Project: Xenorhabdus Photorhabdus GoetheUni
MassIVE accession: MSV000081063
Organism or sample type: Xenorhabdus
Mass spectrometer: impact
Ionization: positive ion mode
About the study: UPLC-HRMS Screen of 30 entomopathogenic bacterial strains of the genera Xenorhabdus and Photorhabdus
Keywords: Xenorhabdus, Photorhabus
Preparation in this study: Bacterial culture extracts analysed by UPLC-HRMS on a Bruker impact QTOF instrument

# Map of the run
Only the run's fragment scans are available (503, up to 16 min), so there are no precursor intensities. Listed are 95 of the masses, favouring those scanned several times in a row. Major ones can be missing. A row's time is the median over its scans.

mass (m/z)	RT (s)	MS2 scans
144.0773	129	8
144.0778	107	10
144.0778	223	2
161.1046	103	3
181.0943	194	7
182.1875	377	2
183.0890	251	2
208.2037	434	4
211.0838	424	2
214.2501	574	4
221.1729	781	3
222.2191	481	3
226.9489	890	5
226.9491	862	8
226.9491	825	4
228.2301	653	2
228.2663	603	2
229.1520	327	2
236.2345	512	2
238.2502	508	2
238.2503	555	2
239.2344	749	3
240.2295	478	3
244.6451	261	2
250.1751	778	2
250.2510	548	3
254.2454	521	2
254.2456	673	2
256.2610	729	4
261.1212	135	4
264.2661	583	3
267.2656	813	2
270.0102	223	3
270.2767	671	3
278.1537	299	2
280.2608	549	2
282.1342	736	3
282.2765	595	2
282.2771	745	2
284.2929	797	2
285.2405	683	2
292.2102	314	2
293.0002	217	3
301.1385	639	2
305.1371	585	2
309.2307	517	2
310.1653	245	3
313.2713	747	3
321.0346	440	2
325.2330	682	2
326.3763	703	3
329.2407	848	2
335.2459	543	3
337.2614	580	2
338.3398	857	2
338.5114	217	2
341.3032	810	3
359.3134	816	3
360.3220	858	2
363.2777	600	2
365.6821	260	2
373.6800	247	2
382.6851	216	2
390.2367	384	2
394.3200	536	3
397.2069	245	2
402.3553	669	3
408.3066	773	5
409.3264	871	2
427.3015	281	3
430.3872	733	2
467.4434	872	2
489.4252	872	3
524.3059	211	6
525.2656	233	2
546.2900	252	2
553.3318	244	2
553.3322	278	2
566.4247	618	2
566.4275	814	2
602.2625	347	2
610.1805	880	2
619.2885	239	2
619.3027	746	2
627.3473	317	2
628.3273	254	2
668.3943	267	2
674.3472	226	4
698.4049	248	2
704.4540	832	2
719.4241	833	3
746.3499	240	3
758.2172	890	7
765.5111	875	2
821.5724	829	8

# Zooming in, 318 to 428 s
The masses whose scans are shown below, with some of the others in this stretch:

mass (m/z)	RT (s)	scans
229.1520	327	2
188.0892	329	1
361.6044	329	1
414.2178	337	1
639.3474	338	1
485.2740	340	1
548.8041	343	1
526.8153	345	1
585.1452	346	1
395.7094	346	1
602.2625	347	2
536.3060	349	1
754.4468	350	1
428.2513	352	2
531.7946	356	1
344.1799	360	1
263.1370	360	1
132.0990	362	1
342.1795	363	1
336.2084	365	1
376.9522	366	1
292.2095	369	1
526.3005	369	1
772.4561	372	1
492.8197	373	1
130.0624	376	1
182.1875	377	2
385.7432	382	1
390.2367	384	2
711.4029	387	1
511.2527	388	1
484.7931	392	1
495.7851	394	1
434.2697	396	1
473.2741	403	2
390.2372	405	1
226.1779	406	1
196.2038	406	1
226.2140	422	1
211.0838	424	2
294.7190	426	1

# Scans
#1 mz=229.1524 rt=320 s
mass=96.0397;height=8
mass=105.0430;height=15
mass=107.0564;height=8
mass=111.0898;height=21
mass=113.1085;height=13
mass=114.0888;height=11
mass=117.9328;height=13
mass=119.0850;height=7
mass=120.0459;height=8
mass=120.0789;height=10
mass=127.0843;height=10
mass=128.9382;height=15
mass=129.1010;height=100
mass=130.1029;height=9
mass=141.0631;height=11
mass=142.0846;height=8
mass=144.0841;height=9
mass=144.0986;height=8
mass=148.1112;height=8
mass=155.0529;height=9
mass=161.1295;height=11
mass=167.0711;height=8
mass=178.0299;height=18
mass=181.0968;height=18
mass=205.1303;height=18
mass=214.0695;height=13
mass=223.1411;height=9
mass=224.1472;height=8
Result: Best ion formula, uncertain: C11H21N2O3+. May be an in-source fragment.

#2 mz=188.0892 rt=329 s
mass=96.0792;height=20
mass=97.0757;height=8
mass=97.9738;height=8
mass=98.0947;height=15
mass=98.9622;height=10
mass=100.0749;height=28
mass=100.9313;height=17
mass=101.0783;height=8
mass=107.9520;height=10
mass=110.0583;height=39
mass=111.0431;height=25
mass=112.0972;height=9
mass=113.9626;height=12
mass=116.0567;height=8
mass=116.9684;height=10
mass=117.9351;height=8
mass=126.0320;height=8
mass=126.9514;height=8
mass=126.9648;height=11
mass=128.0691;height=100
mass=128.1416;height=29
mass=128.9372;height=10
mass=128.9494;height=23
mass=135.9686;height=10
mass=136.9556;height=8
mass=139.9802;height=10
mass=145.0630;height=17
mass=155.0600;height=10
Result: Mass differences fit C2H4O2 to 128.0691. C8H14NO4+; most likely C8H13NO4 as [M+H]+. No structure assigned. This scan alone may not settle the call.

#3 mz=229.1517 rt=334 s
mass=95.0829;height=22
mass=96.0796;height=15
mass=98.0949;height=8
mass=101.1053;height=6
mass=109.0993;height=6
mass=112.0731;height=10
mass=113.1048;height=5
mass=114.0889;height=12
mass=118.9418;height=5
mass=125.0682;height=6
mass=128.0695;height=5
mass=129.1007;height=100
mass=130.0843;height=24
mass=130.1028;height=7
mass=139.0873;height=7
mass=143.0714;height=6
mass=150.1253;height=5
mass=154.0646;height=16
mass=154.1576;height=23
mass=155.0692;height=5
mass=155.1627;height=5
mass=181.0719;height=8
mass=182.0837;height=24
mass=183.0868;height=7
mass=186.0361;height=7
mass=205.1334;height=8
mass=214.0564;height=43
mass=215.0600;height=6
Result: Best ion formula, uncertain: C11H21N2O3+. This scan alone may not settle the call.

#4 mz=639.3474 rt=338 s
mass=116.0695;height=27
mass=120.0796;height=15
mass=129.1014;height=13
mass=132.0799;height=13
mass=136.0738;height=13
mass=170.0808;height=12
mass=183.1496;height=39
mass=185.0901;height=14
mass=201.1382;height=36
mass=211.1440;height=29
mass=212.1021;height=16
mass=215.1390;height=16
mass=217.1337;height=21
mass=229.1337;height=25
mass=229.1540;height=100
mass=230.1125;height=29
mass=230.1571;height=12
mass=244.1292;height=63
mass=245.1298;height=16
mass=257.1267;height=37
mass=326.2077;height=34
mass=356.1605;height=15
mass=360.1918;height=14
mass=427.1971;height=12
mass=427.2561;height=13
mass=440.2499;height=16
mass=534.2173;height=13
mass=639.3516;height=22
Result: C33H47N6O7+; most likely C33H46N6O7 as [M+H]+. No structure assigned. This scan alone may not settle the call.

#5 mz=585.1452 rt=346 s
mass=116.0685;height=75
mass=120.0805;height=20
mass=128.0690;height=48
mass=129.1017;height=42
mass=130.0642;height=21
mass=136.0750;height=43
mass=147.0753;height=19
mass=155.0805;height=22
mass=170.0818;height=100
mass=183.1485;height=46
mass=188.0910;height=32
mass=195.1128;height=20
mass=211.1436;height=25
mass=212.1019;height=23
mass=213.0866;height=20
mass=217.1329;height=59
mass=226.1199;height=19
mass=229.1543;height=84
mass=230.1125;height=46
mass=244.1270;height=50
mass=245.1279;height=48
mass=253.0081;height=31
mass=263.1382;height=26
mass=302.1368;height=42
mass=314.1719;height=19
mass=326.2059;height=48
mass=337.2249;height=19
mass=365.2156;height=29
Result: By mass alone: 116.0685 C5H10NO2+.

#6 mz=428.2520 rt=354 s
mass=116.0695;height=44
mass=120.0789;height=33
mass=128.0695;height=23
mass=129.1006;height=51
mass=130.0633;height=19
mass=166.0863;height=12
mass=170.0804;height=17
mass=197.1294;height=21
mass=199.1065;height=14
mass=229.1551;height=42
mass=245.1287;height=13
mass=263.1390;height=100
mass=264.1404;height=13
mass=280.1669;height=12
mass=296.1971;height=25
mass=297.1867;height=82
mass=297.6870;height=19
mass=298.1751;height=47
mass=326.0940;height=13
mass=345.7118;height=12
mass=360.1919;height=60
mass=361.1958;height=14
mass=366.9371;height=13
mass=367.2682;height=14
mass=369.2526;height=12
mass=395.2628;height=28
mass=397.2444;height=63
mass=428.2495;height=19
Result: Best ion formula, uncertain: C19H34N5O6+. The call may need more than this one scan.

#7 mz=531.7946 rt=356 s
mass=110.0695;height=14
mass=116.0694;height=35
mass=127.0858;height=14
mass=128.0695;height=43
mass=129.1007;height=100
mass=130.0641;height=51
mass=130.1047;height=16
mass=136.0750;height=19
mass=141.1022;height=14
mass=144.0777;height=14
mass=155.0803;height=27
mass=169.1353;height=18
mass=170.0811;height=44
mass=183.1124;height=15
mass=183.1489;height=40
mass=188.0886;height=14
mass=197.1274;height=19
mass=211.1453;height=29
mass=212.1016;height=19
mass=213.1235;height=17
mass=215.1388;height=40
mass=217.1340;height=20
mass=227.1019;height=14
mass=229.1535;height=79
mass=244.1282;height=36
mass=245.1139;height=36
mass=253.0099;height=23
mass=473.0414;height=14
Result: By mass alone: 116.0694 C5H10NO2+.

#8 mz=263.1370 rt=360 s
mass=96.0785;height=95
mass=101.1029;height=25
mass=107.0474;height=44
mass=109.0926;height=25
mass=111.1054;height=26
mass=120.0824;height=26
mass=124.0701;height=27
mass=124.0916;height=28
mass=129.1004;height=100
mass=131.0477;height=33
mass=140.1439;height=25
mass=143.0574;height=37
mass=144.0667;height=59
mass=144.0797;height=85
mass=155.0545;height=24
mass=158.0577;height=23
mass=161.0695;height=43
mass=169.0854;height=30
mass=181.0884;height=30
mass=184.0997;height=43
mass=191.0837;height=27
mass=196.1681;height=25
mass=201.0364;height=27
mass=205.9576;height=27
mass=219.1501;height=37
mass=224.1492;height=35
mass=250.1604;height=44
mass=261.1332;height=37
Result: By mass alone: 140.1439 C9H18N+. Ranked ion formulas (unconfirmed): C14H19N2O3+, score 0.34.

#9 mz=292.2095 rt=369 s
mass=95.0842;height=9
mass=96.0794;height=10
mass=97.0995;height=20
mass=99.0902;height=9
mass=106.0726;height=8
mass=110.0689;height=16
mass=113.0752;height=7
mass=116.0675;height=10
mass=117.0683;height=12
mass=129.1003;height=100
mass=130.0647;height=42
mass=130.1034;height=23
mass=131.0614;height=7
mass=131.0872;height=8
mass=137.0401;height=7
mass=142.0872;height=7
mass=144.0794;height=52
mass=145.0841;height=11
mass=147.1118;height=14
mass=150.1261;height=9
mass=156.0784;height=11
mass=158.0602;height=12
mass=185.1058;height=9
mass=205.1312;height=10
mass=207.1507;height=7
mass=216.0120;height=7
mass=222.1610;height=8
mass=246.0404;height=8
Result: By mass alone: 99.0902 C5H11N2+, 97.0995 C7H13+.

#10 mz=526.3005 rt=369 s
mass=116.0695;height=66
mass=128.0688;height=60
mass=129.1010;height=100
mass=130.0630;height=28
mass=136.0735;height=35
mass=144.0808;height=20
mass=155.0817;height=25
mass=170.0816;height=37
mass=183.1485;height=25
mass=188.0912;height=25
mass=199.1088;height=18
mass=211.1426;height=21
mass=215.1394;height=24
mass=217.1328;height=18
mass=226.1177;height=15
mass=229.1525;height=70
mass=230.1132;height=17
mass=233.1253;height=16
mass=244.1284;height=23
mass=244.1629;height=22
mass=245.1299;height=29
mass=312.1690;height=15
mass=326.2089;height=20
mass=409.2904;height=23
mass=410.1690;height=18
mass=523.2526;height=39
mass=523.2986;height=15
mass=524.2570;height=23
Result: By mass alone: 116.0695 C5H10NO2+.

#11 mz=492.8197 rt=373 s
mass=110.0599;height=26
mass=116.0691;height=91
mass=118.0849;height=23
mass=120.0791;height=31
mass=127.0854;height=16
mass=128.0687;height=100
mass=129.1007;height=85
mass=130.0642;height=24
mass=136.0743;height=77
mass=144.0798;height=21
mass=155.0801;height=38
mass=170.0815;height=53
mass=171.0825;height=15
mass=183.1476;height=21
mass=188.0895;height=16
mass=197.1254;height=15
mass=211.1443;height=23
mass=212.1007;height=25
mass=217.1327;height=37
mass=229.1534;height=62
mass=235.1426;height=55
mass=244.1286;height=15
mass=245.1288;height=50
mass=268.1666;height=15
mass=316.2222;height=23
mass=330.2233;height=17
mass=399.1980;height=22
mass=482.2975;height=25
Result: By mass alone: 118.0849 C5H12NO2+, 116.0691 C5H10NO2+.

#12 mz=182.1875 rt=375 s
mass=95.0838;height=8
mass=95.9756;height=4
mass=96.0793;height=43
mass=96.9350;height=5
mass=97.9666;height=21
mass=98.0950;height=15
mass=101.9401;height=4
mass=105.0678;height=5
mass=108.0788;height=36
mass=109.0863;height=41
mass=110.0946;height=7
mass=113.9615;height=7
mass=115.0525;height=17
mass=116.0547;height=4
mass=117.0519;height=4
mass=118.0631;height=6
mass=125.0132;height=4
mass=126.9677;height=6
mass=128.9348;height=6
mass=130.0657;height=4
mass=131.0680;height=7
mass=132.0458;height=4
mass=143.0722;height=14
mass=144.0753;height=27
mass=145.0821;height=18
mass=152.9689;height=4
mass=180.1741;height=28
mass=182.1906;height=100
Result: By mass alone: 98.0950 C6H12N+.

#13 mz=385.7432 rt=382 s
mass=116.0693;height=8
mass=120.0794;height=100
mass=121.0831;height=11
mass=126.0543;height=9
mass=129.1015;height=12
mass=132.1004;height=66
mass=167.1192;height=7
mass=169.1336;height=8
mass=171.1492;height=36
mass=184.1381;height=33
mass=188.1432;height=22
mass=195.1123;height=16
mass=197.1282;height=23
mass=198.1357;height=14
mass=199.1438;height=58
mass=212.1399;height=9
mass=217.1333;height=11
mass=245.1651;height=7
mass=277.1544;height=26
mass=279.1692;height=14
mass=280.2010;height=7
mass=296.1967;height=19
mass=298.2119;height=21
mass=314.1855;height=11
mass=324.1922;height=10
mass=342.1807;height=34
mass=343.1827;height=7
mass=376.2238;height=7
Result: By mass alone: 169.1336 C9H17N2O+, 116.0693 C5H10NO2+.

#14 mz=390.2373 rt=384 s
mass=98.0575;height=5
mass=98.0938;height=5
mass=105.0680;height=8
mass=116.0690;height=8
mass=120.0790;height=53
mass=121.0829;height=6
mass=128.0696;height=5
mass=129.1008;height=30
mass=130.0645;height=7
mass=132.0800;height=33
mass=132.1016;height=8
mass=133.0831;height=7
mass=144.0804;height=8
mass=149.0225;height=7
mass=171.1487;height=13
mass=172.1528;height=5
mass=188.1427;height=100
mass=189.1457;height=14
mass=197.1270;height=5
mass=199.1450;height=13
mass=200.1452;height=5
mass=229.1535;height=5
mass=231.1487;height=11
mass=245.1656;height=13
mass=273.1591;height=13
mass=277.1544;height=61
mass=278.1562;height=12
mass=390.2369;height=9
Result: Best ion formula, uncertain: C21H32N3O4+. This scan alone may not settle the call.

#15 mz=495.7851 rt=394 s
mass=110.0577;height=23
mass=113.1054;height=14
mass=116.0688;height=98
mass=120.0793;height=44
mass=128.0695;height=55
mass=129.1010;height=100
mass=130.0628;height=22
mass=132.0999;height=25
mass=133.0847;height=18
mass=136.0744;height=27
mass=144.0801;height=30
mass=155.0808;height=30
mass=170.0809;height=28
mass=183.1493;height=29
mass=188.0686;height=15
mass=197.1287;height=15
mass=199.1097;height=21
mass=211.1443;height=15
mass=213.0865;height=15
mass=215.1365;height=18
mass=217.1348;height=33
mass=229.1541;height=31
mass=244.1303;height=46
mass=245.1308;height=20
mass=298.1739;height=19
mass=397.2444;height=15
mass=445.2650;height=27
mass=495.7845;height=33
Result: By mass alone: 116.0688 C5H10NO2+, 113.1054 C6H13N2+.

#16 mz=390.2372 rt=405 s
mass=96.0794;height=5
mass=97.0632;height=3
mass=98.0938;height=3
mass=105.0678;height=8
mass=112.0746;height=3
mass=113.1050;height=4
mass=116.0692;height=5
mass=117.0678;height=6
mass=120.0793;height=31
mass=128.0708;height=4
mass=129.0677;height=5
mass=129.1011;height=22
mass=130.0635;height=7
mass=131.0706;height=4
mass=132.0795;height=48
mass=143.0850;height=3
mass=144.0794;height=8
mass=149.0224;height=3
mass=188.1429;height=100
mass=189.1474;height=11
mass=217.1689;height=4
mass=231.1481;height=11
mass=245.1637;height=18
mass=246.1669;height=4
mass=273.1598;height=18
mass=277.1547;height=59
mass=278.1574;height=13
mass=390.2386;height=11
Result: Best ion formula, uncertain: C21H32N3O4+.

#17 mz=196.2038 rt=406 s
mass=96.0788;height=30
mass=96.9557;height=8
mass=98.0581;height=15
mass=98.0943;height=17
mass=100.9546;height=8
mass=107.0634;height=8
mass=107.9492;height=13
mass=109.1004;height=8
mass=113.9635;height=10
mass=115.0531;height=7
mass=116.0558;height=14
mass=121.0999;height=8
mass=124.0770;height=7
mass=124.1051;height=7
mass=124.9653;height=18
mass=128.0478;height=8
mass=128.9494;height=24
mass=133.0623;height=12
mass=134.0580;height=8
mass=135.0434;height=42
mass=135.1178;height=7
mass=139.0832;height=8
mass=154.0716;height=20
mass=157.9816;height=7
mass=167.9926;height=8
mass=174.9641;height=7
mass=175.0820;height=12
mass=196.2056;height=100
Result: By mass alone: 98.0943 C6H12N+.

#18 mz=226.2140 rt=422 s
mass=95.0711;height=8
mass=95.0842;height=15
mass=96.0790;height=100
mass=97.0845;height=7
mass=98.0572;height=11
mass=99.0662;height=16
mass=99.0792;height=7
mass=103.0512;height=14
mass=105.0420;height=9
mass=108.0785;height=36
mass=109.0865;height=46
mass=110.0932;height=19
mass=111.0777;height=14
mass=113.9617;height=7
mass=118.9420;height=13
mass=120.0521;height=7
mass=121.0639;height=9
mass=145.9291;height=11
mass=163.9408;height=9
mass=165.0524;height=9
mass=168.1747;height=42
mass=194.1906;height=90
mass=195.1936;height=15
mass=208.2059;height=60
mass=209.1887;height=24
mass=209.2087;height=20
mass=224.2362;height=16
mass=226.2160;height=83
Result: C14H28NO+; most likely C14H27NO as [M+H]+. No structure assigned.

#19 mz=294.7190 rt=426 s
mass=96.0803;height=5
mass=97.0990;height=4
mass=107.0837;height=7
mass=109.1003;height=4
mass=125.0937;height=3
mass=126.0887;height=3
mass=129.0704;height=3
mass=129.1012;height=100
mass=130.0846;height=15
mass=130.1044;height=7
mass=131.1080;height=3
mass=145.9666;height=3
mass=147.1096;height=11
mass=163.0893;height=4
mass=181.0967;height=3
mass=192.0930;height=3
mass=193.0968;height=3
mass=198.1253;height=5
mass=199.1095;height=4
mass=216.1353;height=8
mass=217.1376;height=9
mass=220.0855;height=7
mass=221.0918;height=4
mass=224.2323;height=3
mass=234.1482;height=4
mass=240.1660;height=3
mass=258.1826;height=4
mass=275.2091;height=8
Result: Unknown.

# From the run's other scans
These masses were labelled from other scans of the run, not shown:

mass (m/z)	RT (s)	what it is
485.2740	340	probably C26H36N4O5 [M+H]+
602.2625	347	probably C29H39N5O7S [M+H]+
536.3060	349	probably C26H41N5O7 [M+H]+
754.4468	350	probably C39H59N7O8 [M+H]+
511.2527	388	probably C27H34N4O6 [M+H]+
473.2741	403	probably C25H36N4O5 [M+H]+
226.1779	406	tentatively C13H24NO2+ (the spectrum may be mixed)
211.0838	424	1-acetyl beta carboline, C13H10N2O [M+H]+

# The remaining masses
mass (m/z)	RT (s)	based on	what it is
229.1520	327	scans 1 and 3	tentatively C11H21N2O3+
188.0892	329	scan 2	probably C8H13NO4 [M+H]+
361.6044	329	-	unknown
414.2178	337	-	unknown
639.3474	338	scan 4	probably C33H46N6O7 [M+H]+
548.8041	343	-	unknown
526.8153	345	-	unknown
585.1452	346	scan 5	unknown
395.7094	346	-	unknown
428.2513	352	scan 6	tentatively C19H34N5O6+
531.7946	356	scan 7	unknown
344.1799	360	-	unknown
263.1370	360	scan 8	unknown
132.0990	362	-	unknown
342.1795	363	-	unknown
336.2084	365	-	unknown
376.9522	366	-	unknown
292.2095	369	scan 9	unknown
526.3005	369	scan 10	unknown
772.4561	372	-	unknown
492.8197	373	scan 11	unknown
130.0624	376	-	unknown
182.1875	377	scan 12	unknown
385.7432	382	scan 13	unknown
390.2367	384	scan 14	tentatively C21H32N3O4+
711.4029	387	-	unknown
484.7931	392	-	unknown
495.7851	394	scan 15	unknown
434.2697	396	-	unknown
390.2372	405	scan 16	tentatively C21H32N3O4+
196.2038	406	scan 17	unknown
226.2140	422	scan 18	probably C14H27NO [M+H]+
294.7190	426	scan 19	unknown